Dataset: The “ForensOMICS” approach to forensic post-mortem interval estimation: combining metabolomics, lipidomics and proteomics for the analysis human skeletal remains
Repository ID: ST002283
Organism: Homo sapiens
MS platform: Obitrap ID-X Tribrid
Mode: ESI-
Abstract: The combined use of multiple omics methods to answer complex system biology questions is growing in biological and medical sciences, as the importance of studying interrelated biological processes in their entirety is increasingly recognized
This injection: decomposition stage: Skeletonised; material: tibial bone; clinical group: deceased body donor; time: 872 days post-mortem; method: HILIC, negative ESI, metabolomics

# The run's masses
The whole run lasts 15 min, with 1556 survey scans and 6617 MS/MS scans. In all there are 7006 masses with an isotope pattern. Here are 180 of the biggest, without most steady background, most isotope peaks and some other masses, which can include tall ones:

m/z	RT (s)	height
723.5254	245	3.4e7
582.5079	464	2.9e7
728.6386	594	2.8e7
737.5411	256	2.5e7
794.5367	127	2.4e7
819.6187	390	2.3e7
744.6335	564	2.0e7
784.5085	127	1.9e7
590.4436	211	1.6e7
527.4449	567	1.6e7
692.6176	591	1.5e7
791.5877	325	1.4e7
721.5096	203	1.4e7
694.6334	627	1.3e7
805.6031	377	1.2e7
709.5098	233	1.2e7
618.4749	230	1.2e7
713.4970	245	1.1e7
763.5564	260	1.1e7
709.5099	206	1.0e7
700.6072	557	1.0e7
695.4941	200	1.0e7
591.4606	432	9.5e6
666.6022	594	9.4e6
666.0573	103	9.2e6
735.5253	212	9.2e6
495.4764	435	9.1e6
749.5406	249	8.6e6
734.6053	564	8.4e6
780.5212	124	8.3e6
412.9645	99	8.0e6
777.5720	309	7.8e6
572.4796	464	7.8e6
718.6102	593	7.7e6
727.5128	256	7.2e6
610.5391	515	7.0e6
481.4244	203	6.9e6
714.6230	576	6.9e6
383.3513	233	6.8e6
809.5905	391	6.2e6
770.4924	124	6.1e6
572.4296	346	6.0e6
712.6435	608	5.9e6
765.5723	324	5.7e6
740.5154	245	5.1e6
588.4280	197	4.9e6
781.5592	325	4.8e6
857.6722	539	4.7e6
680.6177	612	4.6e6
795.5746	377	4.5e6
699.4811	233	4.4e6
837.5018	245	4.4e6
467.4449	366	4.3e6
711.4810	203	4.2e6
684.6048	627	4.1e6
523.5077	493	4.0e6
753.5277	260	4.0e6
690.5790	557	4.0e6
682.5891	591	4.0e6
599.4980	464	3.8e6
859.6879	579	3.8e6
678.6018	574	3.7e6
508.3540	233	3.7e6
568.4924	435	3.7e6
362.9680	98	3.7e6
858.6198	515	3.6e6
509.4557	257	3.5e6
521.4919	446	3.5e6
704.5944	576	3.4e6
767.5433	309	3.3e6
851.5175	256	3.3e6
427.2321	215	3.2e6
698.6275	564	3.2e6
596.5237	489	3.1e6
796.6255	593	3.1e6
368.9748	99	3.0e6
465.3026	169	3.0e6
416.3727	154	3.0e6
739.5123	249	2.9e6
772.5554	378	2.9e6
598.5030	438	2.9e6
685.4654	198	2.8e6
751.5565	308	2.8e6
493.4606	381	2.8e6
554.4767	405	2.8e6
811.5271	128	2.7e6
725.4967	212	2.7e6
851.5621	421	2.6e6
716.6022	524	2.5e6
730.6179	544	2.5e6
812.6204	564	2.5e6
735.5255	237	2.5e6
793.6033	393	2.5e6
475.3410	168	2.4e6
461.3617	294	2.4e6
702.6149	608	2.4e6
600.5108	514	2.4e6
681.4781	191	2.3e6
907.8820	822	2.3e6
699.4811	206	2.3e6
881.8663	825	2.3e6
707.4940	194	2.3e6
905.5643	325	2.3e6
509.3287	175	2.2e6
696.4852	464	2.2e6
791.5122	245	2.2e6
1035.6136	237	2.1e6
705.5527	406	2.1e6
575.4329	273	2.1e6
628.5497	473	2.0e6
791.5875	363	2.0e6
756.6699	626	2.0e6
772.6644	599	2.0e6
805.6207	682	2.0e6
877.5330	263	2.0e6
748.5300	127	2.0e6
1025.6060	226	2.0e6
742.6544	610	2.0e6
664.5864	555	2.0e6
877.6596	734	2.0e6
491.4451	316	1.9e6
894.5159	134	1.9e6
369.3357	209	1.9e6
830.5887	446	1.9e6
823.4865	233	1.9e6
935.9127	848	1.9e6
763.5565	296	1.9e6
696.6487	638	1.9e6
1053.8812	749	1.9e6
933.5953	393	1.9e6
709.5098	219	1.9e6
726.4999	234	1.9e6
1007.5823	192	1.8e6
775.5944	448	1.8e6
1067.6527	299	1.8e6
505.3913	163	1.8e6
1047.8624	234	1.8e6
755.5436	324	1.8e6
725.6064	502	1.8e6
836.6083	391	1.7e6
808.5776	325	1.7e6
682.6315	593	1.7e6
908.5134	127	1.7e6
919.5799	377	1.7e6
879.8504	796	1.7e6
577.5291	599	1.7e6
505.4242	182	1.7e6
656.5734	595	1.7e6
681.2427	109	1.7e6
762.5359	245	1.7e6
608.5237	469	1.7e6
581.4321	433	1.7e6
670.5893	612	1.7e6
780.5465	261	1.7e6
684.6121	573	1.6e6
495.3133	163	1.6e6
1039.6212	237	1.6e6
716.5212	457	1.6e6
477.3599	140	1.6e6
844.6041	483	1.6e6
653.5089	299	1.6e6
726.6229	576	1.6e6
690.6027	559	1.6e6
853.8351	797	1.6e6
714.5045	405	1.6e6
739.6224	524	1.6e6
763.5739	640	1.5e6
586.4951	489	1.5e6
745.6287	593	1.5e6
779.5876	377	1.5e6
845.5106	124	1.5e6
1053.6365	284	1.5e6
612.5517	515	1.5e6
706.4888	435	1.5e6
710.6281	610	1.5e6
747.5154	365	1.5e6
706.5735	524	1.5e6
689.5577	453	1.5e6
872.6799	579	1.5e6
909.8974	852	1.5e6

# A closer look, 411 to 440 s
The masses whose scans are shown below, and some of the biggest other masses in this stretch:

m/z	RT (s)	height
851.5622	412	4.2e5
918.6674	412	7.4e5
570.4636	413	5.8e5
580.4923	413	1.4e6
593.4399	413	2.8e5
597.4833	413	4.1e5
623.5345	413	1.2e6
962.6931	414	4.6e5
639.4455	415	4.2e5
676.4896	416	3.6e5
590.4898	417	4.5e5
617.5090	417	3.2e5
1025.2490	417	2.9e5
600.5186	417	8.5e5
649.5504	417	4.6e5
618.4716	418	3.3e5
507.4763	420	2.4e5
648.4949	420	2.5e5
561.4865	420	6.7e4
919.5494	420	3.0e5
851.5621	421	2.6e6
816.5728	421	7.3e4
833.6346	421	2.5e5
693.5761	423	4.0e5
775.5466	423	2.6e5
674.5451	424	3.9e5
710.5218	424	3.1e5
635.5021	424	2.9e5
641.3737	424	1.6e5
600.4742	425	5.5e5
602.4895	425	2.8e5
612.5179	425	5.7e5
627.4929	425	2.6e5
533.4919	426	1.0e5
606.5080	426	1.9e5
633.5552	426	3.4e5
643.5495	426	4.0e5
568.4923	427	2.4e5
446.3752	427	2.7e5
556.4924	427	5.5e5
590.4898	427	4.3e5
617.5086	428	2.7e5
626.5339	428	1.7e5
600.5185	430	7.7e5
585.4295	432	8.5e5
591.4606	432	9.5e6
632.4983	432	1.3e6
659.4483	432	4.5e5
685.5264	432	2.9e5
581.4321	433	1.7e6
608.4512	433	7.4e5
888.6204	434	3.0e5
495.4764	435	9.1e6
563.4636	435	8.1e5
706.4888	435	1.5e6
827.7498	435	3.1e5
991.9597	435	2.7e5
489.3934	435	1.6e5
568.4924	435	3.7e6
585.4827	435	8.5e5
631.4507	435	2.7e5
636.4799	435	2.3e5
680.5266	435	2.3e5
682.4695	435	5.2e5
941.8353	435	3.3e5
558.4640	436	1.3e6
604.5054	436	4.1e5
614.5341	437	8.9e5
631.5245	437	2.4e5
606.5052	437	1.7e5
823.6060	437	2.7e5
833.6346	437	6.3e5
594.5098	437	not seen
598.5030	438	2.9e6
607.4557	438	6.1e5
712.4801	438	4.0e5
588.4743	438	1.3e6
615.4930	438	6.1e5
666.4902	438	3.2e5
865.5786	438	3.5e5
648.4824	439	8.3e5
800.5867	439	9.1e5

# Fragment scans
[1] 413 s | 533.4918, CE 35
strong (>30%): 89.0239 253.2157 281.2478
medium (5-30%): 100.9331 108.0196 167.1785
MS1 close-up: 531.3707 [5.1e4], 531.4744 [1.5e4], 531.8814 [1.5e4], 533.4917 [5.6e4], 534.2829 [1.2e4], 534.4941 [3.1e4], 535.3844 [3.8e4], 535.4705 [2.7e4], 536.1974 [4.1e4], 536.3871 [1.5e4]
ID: Formula candidates: C35H65O3-, score 0.84. The first would be C35H66O3 as [M-H]-. Under C35H65O3-: peaks explained: 281.2478 C18H33O2-, 253.2157 C16H29O2-, 89.0239 C3H5O3-.

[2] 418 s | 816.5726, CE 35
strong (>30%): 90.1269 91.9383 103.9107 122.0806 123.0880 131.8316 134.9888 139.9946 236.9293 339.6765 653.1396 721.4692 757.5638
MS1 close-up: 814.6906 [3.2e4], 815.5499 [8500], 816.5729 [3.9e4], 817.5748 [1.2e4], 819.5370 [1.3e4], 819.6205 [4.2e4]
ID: Tentative composition C44H83NO10P-. Some main peaks are unassigned, so the spectrum may be mixed.

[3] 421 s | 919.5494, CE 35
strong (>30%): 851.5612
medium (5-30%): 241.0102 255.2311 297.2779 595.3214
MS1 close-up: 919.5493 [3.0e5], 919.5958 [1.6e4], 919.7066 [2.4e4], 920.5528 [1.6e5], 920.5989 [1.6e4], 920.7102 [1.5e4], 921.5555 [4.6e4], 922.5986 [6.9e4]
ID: Tentative composition C45H85NaO15P-. Another ion of the same compound would help confirm this.
Annotated peaks: 851.5612 C44H84O13P-; 297.2779 C19H37O2-; 255.2311 C16H31O2-

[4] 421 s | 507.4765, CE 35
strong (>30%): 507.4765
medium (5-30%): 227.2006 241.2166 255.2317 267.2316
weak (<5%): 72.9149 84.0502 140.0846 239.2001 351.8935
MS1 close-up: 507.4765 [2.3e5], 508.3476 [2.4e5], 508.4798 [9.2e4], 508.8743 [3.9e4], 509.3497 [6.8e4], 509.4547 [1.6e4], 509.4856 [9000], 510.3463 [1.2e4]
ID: Tentative composition C33H63O3-.
Structure candidates for C33H64O3 [M-H]-, most likely first: 1-oxoheptadecan-2-yl hexadecanoate, CCCCCCCCCCCCCCCC(=O)OC(C=O)CCCCCCCCCCCCCCC, p=0.10; none of these, p=0.90
Annotated peaks: 507.4765 C33H63O3- precursor; 267.2316 C17H31O2-; 255.2317 C16H31O2-; 241.2166 C15H29O2-; 239.2001 C15H27O2-; 227.2006 C14H27O2-

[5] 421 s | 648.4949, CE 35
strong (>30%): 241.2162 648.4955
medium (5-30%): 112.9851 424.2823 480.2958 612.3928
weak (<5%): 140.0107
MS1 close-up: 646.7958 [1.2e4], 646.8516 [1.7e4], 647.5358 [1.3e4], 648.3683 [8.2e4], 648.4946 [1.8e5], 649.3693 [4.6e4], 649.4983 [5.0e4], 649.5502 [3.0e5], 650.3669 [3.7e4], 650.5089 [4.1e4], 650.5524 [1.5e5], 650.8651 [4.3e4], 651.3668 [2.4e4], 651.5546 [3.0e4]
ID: Composition C35H71NO7P-; not identified further. Class: Glycerophospholipids.
Annotated peaks: 648.4955 C35H71NO7P- precursor; 424.2823 C20H43NO6P-; 241.2162 C15H29O2-; 140.0107 C2H7NO4P-

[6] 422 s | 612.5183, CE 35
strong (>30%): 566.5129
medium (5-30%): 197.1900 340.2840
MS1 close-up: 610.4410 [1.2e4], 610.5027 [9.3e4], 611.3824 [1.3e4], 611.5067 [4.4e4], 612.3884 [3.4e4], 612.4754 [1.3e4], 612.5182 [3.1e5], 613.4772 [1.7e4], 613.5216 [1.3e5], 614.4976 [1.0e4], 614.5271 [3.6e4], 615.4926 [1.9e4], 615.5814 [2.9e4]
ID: Composition C36H70NO6-; not identified further.
Annotated peaks: 566.5129 C35H68NO4-; 340.2840 C20H38NO3-; 197.1900 C13H25O-

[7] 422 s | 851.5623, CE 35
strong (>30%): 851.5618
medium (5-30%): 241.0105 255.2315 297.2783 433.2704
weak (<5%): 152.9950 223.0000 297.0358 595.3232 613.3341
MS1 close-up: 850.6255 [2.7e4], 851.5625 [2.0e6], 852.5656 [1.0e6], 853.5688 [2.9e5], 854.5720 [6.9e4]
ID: Lipid: PI 16:0_19:0 (C44H85O13P, [M-H]-).
Annotated peaks: 851.5618 C44H84O13P- precursor; 613.3341 C28H54O12P-; 595.3232 C28H52O11P-; 433.2704 C22H42O6P-; 297.2783 C19H37O2-; 297.0358 C9H14O9P-; 255.2315 C16H31O2-; 241.0105 C6H10O8P-; 223.0000 C6H8O7P-; 152.9950 C3H6O5P-

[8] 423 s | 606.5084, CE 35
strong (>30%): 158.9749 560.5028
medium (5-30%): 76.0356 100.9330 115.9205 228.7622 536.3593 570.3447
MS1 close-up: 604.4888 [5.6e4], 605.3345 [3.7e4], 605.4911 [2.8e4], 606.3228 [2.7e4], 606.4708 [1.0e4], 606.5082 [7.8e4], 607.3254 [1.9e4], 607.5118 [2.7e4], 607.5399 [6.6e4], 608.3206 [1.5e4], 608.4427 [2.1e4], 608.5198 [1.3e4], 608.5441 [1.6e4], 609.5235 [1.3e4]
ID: Composition C37H68NO5-; not identified further. Some main peaks are unassigned, so the spectrum may be mixed.

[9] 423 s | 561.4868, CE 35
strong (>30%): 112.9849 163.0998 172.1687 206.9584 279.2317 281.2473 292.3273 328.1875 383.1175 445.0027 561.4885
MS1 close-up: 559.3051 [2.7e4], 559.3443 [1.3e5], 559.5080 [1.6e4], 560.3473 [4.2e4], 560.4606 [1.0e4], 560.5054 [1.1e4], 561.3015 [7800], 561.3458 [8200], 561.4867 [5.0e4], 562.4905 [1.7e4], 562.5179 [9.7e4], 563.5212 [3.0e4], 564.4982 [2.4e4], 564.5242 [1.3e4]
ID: Likely formula C36H66O4 ([M-H]-, ion C36H65O4-). Some main peaks are unassigned, so the spectrum may be mixed.

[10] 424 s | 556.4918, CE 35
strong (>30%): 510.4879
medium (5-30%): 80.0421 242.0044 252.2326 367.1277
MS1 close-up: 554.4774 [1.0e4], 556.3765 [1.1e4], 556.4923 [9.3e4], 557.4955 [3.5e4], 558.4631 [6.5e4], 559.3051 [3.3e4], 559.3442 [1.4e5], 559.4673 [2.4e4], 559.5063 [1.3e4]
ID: Tentative composition C33H66NO5-.
Annotated peaks: 510.4879 C32H64NO3-; 252.2326 C16H30NO-

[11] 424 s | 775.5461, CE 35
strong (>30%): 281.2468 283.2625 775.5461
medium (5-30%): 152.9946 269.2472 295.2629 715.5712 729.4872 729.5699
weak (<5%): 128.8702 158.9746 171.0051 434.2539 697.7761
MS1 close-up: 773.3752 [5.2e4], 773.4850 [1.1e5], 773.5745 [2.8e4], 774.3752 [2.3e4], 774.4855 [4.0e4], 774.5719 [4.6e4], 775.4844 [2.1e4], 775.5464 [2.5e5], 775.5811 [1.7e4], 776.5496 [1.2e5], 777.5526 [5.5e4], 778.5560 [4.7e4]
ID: phosphatidylglycerol (or its isomer BMP); PG 18:0_18:1; C42H81O10P; [M-H]-.
Annotated peaks: 775.5461 C42H80O10P- precursor; 295.2629 C19H35O2-; 283.2625 C18H35O2-; 281.2468 C18H33O2-; 269.2472 C17H33O2-; 171.0051 C3H8O6P-; 152.9946 C3H6O5P-

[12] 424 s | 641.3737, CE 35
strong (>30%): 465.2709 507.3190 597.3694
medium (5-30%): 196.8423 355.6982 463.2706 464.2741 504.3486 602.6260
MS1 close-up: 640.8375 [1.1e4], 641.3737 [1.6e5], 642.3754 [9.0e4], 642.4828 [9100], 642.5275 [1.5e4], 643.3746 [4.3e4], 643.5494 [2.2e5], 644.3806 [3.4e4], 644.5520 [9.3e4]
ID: Unassigned.

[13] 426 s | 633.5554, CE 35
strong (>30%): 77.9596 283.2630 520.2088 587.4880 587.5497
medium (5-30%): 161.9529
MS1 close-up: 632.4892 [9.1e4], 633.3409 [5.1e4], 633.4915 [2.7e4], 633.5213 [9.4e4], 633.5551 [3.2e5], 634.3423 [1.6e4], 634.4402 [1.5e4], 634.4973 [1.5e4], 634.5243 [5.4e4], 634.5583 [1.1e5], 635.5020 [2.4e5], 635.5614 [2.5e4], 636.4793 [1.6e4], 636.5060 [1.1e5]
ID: Tentative composition C39H73N2O4-.
Annotated peaks: 587.5497 C38H71N2O2-; 587.4880 C37H65NO4-•; 283.2630 C18H35O2-

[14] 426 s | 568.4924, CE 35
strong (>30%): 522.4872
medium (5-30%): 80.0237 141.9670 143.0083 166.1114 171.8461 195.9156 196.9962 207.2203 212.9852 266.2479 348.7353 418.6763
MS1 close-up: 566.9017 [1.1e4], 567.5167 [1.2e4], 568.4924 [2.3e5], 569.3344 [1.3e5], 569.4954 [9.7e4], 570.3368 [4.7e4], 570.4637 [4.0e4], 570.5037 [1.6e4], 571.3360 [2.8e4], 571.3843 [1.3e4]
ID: Tentative composition C34H66NO5-.
Annotated peaks: 522.4872 C33H64NO3-; 266.2479 C17H32NO-

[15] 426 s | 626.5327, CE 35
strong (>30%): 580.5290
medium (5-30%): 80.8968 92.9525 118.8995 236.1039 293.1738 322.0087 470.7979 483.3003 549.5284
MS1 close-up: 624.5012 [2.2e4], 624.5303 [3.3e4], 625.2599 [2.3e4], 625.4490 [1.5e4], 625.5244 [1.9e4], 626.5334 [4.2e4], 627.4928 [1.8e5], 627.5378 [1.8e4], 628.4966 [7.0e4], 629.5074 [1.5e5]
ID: Reads as inorganic or metal-containing ion.

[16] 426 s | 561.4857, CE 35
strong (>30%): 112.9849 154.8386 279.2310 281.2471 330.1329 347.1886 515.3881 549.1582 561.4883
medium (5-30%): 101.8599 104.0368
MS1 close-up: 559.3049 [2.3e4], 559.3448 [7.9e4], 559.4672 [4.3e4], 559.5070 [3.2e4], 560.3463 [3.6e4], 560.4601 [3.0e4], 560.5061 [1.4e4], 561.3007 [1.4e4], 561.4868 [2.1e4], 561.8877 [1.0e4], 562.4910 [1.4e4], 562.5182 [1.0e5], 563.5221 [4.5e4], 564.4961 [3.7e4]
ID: Composition C36H65O4-; not identified further. This scan alone may not settle the call. Some main peaks are unassigned, so the spectrum may be mixed. The spectrum may be mixed.

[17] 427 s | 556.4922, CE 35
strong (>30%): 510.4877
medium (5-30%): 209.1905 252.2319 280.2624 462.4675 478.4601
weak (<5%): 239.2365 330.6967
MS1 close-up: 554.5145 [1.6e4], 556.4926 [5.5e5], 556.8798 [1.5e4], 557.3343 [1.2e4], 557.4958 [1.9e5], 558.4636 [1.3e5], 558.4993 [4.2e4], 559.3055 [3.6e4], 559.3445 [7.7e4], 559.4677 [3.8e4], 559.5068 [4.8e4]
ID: Composition C33H66NO5-; not identified further.
Annotated peaks: 510.4877 C32H64NO3-; 478.4601 C31H60NO2-; 280.2624 C18H34NO-; 252.2319 C16H30NO-; 239.2365 C16H31O-; 209.1905 C14H25O-

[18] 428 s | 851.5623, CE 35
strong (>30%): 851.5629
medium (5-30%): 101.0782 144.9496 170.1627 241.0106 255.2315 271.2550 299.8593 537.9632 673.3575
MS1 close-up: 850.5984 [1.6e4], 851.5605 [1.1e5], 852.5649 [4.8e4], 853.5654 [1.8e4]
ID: Tentative composition C44H84O13P-.
Annotated peaks: 851.5629 C44H84O13P- precursor; 255.2315 C16H31O2-; 241.0106 C6H10O8P-

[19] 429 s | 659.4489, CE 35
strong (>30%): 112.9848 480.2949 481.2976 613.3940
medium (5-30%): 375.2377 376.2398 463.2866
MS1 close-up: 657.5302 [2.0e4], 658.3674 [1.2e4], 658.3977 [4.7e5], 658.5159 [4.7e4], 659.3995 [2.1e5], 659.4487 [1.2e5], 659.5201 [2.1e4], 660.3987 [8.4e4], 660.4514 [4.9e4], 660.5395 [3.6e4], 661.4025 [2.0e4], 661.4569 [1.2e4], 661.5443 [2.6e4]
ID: Composition C37H64NaO8-; not identified further. Another ion of the same compound would help confirm this. Some main peaks are unassigned, so the spectrum may be mixed. The spectrum may be mixed.

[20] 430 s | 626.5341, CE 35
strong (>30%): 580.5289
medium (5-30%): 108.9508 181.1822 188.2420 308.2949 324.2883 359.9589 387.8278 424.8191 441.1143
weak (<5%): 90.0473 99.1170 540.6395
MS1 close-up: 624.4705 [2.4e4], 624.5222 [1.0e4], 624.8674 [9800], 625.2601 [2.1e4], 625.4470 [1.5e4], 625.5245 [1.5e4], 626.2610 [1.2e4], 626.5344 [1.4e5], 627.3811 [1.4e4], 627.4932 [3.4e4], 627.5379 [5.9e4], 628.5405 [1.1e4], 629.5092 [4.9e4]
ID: Composition C37H72NO6-; not identified further.
Annotated peaks: 580.5289 C36H70NO4-; 324.2883 C20H38NO2-; 308.2949 C20H38NO-; 99.1170 C7H15-

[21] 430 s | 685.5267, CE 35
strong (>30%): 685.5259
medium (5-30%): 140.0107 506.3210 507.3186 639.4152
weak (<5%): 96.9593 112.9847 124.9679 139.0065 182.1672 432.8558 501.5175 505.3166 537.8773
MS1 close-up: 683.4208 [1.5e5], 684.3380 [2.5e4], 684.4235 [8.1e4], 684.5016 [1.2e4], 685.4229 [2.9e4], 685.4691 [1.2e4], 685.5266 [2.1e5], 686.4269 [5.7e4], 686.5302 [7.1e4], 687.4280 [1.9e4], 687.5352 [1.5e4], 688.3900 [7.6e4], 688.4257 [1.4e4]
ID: Probably PE-Cer 36:2;O2, C38H75N2O6P, as [M-H]-.

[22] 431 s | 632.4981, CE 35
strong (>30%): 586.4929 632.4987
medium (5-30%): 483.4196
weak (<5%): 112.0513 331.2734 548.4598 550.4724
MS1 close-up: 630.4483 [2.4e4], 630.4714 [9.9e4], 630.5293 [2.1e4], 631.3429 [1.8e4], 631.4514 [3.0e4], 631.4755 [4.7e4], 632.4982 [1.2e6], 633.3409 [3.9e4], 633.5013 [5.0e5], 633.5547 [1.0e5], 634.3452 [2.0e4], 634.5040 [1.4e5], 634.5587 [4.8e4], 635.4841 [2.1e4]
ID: Formula candidates: C37H66N3O5-, score 0.73. Under C37H66N3O5-: assigned product ions: 586.4929 C36H64N3O3-, 550.4724 C36H60N3O-, 483.4196 C33H55O2-, 331.2734 C21H35N2O-, 112.0513 C4H6N3O-. Losses from the precursor: CH2O2 to 586.4929.

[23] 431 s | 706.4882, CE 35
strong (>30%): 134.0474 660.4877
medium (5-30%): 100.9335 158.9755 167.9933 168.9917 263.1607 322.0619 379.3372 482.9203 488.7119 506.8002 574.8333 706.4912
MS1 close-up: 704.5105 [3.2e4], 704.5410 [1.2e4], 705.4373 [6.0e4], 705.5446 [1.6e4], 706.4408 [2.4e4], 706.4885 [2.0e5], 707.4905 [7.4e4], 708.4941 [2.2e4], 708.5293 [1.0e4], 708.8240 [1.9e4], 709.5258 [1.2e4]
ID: Tentative composition C41H64N5O5-.
Structure candidates for C40H63N5O3 [M+HCOO]-, most likely first: adenosylhopane, CC(CCC1OC(n2cnc3c(N)ncnc32)C(O)C1O)C1CCC2(C)C1CCC1(C)C2CCC2C3(C)CCCC(C)(C)C3CCC21C, p=0.32; CC(CCC1OC(n2cnc3c(N)ncnc32)C(O)C1O)C1CC2CCC3(C)C(CCC4C5(C)CCCC(C)(C)C5CCC43C)C2(C)C1, p=0.03; none of these, p=0.65
Annotated peaks: 706.4912 C41H64N5O5- precursor; 263.1607 C11H23N2O5-; 134.0474 C5H4N5-

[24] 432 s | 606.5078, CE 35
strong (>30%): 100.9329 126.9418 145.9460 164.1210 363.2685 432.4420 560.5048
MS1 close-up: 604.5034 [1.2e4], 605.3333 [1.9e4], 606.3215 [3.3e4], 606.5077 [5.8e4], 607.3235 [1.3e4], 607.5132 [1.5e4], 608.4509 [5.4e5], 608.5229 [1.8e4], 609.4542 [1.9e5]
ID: Tentative composition C37H68NO5-. Some main peaks are unassigned, so the spectrum may be mixed.

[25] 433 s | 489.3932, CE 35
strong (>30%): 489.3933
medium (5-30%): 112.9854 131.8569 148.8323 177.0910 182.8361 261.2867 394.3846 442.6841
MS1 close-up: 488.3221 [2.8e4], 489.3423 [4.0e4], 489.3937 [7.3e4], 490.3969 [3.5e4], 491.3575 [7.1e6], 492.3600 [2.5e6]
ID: Tentative composition C31H53O4-.

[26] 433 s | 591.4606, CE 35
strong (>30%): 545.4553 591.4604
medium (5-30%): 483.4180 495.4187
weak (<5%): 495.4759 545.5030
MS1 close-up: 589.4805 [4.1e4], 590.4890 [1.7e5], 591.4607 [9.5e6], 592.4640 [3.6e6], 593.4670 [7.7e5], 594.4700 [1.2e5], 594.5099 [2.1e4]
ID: Composition C36H63O6-; not identified further.
Annotated peaks: 591.4604 C36H63O6- precursor; 545.4553 C35H61O4-; 495.4187 C34H55O2-; 483.4180 C33H55O2-

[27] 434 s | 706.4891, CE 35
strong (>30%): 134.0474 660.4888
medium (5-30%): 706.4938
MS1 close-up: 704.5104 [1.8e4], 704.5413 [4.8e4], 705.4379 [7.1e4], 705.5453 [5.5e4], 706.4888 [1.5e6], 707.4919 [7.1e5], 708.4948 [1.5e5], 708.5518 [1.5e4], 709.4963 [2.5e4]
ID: Tentative composition C41H64N5O5-. This scan alone may not settle the call.
Structure candidates for C40H63N5O3 [M+HCOO]-, most likely first: adenosylhopane, CC(CCC1OC(n2cnc3c(N)ncnc32)C(O)C1O)C1CCC2(C)C1CCC1(C)C2CCC2C3(C)CCCC(C)(C)C3CCC21C, p=0.22; CC(CCC1OC(n2cnc3c(N)ncnc32)C(O)C1O)C1CC2CCC3(C)C(CCC4C5(C)CCCC(C)(C)C5CCC43C)C2(C)C1, p=0.06; none of these, p=0.72

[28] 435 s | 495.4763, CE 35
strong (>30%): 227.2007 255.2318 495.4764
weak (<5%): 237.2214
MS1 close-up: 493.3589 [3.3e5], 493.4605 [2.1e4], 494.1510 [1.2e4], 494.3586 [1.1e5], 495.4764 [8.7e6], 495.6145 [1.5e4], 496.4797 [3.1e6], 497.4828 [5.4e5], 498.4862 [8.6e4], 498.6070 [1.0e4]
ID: Likely formula C32H64O3 ([M-H]-, ion C32H63O3-).
Structure candidates for C32H64O3 [M-H]-, most likely first: 12-hydroxyoctadecyl tetradecanoate, CCCCCCCCCCCCCC(=O)OCCCCCCCCCCCC(O)CCCCCC, p=0.06; 7-hydroxyoctadecyl tetradecanoate, CCCCCCCCCCCCCC(=O)OCCCCCCC(O)CCCCCCCCCCC, p=0.04; none of these, p=0.90
Annotated peaks: 495.4764 C32H63O3- precursor; 255.2318 C16H31O2-; 237.2214 C16H29O-; 227.2007 C14H27O2-

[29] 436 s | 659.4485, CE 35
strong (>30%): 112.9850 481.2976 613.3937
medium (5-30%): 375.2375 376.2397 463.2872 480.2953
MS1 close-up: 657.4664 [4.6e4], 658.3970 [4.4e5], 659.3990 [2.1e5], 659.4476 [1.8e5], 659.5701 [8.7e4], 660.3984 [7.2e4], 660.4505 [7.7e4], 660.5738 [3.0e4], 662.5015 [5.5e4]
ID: Elutes with scan 26, and the two masses fit one molecule, C35H62O4, as [M+HCOO]- there and [M+HCOO+HCOONa]- here. The ion is then C37H64NaO8-.

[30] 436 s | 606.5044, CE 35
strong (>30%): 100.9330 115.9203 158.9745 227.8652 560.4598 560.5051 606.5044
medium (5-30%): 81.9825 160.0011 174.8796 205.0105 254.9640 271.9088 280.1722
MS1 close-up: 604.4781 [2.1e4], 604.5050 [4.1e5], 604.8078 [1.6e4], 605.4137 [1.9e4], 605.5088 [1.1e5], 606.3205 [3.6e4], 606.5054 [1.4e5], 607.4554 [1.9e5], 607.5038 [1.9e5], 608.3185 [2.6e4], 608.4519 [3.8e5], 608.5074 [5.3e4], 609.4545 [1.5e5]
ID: Reads as inorganic or metal-containing ion.

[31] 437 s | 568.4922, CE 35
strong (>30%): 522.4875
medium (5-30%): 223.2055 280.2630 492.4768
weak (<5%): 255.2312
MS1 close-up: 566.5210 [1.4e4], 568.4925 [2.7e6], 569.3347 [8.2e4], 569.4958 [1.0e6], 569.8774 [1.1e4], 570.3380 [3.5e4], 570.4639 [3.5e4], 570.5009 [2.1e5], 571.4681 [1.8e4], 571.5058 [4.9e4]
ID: Composition C34H66NO5-; not identified further.
Annotated peaks: 522.4875 C33H64NO3-; 492.4768 C32H62NO2-; 280.2630 C18H34NO-; 255.2312 C16H31O2-; 223.2055 C15H27O-

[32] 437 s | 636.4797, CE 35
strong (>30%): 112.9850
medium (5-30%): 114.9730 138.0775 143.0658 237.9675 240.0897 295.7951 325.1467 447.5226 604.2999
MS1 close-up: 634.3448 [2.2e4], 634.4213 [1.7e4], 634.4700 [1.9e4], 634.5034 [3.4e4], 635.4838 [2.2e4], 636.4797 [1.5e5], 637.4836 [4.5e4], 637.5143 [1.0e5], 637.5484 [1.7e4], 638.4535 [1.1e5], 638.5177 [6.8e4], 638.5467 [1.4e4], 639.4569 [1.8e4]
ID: Comes out with scan 31, and the two masses fit one molecule, C33H65NO3, as [M+HCOO]- there and [M+HCOO+HCOONa]- here. The ion is then C35H67NNaO7-.
Annotated peaks: 112.9850 C2H2NaO4-

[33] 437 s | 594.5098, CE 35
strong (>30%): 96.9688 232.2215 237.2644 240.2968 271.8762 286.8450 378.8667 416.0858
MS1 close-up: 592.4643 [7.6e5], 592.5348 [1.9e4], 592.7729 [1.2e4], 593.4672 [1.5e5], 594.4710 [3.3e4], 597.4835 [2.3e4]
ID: Tentative composition C36H68NO5-. This scan alone may not settle the call. Some main peaks are unassigned, so the spectrum may be mixed.

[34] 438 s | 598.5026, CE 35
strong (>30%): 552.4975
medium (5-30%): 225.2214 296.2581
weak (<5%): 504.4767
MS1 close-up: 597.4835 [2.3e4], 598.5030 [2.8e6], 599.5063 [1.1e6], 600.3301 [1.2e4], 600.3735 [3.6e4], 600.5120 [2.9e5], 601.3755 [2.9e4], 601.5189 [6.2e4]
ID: Composition C35H68NO6-; not identified further.
Annotated peaks: 552.4975 C34H66NO4-; 504.4767 C33H62NO2-; 296.2581 C18H34NO2-; 225.2214 C15H29O-

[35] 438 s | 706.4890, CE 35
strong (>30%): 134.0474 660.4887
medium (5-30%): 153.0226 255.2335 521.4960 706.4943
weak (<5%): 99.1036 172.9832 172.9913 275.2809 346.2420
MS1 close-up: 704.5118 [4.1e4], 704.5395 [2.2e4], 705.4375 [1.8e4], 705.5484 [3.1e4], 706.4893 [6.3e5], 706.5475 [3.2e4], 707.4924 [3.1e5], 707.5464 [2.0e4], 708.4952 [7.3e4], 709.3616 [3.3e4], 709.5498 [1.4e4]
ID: Tentative composition C41H64N5O5-. This scan alone may not settle the call.
Structure candidates for C40H63N5O3 [M+HCOO]-, most likely first: adenosylhopane, CC(CCC1OC(n2cnc3c(N)ncnc32)C(O)C1O)C1CCC2(C)C1CCC1(C)C2CCC2C3(C)CCCC(C)(C)C3CCC21C, p=0.27; CC(CCC1OC(n2cnc3c(N)ncnc32)C(O)C1O)C1CC2CCC3(C)C(CCC4C5(C)CCCC(C)(C)C5CCC43C)C2(C)C1, p=0.06; none of these, p=0.67
Annotated peaks: 706.4943 C41H64N5O5- precursor; 275.2809 C14H35N4O-

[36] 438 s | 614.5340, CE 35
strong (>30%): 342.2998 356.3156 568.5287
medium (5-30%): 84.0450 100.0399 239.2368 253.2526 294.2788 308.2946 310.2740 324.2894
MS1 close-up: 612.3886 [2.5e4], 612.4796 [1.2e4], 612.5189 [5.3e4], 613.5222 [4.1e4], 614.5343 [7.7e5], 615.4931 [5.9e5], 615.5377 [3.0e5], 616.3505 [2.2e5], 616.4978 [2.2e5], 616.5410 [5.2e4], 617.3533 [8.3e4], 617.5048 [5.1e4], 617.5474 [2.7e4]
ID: Composition C36H72NO6-; not identified further.
Annotated peaks: 568.5287 C35H70NO4-; 356.3156 C21H42NO3-; 342.2998 C20H40NO3-; 324.2894 C20H38NO2-; 310.2740 C19H36NO2-; 308.2946 C20H38NO-; 294.2788 C19H36NO-; 253.2526 C17H33O-; 239.2368 C16H31O-; 100.0399 C4H6NO2-; 84.0450 C4H6NO-

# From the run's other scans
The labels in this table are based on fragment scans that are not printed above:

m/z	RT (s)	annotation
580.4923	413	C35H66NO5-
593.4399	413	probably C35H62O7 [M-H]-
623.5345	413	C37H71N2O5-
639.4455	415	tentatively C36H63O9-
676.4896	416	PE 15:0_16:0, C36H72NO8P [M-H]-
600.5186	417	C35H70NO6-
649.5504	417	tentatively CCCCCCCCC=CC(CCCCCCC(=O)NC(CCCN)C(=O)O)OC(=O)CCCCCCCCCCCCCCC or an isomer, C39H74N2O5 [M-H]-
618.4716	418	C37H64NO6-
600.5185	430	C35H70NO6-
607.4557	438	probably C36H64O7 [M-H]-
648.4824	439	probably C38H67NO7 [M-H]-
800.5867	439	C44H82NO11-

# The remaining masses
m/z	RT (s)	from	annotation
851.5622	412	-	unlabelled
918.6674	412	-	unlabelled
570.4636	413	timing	probably [M+Cl]- of the molecule that gives 580.4923 (C34H65NO3)
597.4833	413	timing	probably [M+NO3]- of the molecule that gives 580.4923 (C34H65NO3)
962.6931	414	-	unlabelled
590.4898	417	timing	probably [M+Cl]- of the molecule that gives 600.5186 (C34H69NO4)
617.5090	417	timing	probably [M+NO3]- of the molecule that gives 600.5186 (C34H69NO4)
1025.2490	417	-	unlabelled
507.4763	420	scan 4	tentatively C33H63O3-
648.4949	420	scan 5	C35H71NO7P-
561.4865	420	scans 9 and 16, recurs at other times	probably C36H66O4 [M-H]- (the spectrum may be mixed) (perhaps background, or a peak's tail)
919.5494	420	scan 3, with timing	probably [M-H+HCOONa]- of the molecule that gives 851.5621 (PI 16:0_19:0)
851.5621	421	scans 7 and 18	PI 16:0_19:0, C44H85O13P [M-H]-
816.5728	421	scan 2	tentatively C44H83NO10P- (the spectrum may be mixed)
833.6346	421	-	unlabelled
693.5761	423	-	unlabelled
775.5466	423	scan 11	PG 18:0_18:1 or its isomer BMP, C42H81O10P [M-H]-
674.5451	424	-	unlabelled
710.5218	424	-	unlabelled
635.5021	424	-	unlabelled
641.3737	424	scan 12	unlabelled
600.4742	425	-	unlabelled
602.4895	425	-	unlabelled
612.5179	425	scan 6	C36H70NO6-
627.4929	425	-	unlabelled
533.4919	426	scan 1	unlabelled
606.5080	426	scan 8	probably C37H68NO5- (the spectrum may be mixed)
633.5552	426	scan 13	tentatively C39H73N2O4-
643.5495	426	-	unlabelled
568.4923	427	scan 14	tentatively C34H66NO5-
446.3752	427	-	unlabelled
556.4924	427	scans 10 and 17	tentatively C33H66NO5-
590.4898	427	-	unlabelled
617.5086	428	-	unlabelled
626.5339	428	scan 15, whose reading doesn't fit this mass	unlabelled
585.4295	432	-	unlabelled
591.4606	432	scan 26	C36H63O6-, which with 581.4321, 608.4512 and 659.4483 fits [M+HCOO]- of C35H62O4
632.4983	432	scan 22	unlabelled
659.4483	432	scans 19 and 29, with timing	probably [M+HCOO+HCOONa]- of the molecule that gives 591.4606 (C35H62O4)
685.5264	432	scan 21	likely PE-Cer 36:2;O2, C38H75N2O6P [M-H]-
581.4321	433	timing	probably [M+Cl]- of the molecule that gives 591.4606 (C35H62O4)
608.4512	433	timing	probably [M+NO3]- of the molecule that gives 591.4606 (C35H62O4)
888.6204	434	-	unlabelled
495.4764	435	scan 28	probably C32H64O3 [M-H]-
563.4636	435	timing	probably [M-H+HCOONa]- of the molecule that gives 495.4764 (C32H64O3)
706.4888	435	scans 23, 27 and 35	tentatively C41H64N5O5-
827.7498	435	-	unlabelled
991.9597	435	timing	probably [2M-H]- of the molecule that gives 495.4764 (C32H64O3)
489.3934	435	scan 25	tentatively C31H53O4-
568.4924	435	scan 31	C34H66NO5-, which with 558.4640, 585.4827 and 636.4799 fits [M+HCOO]- of C33H65NO3
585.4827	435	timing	probably [M+NO3]- of the molecule that gives 568.4924 (C33H65NO3)
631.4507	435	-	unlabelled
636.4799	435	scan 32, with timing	probably [M+HCOO+HCOONa]- of the molecule that gives 568.4924 (C33H65NO3)
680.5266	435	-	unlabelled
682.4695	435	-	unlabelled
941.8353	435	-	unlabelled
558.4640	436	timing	probably [M+Cl]- of the molecule that gives 568.4924 (C33H65NO3)
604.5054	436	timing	probably [M+Cl]- of the molecule that gives 614.5341 (C35H71NO4)
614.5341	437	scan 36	C36H72NO6-, which with 604.5054 and 631.5245 fits [M+HCOO]- of C35H71NO4
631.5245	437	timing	probably [M+NO3]- of the molecule that gives 614.5341 (C35H71NO4)
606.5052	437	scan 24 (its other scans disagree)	tentatively C37H68NO5- (the spectrum may be mixed)
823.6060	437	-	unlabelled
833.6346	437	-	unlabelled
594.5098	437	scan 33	tentatively C36H68NO5- (the spectrum may be mixed) (not in the survey scan, so doubtful)
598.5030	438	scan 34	C35H68NO6-, which with 588.4743, 615.4930 and 666.4902 fits [M+HCOO]- of C34H67NO4
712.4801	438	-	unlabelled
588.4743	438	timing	probably [M+Cl]- of the molecule that gives 598.5030 (C34H67NO4)
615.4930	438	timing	probably [M+NO3]- of the molecule that gives 598.5030 (C34H67NO4)
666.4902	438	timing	probably [M+HCOO+HCOONa]- of the molecule that gives 598.5030 (C34H67NO4)
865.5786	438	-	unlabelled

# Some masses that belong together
- At 413 s, 3 masses probably come from one molecule, C34H65NO3: 580.4923 [M+HCOO]-, 570.4636 [M+Cl]- and 597.4833 [M+NO3]-.
- At 417 s, 3 masses probably come from one molecule, C34H69NO4: 600.5186 [M+HCOO]-, 590.4898 [M+Cl]- and 617.5090 [M+NO3]-.
- At 421 s, 2 masses probably come from one molecule, PI 16:0_19:0 (C44H85O13P): 851.5621 [M-H]- and 919.5494 [M-H+HCOONa]-.
- At 432 s, 4 masses probably come from one molecule, C35H62O4: 591.4606 [M+HCOO]-, 581.4321 [M+Cl]-, 608.4512 [M+NO3]- and 659.4483 [M+HCOO+HCOONa]-.
- At 435 s, 3 masses probably come from one molecule, C32H64O3: 495.4764 [M-H]-, 563.4636 [M-H+HCOONa]- and 991.9597 [2M-H]-.
- At 435 s, 4 masses probably come from one molecule, C33H65NO3: 568.4924 [M+HCOO]-, 558.4640 [M+Cl]-, 585.4827 [M+NO3]- and 636.4799 [M+HCOO+HCOONa]-.
- At 437 s, 3 masses probably come from one molecule, C35H71NO4: 614.5341 [M+HCOO]-, 604.5054 [M+Cl]- and 631.5245 [M+NO3]-.
- At 438 s, 4 masses probably come from one molecule, C34H67NO4: 598.5030 [M+HCOO]-, 588.4743 [M+Cl]-, 615.4930 [M+NO3]- and 666.4902 [M+HCOO+HCOONa]-.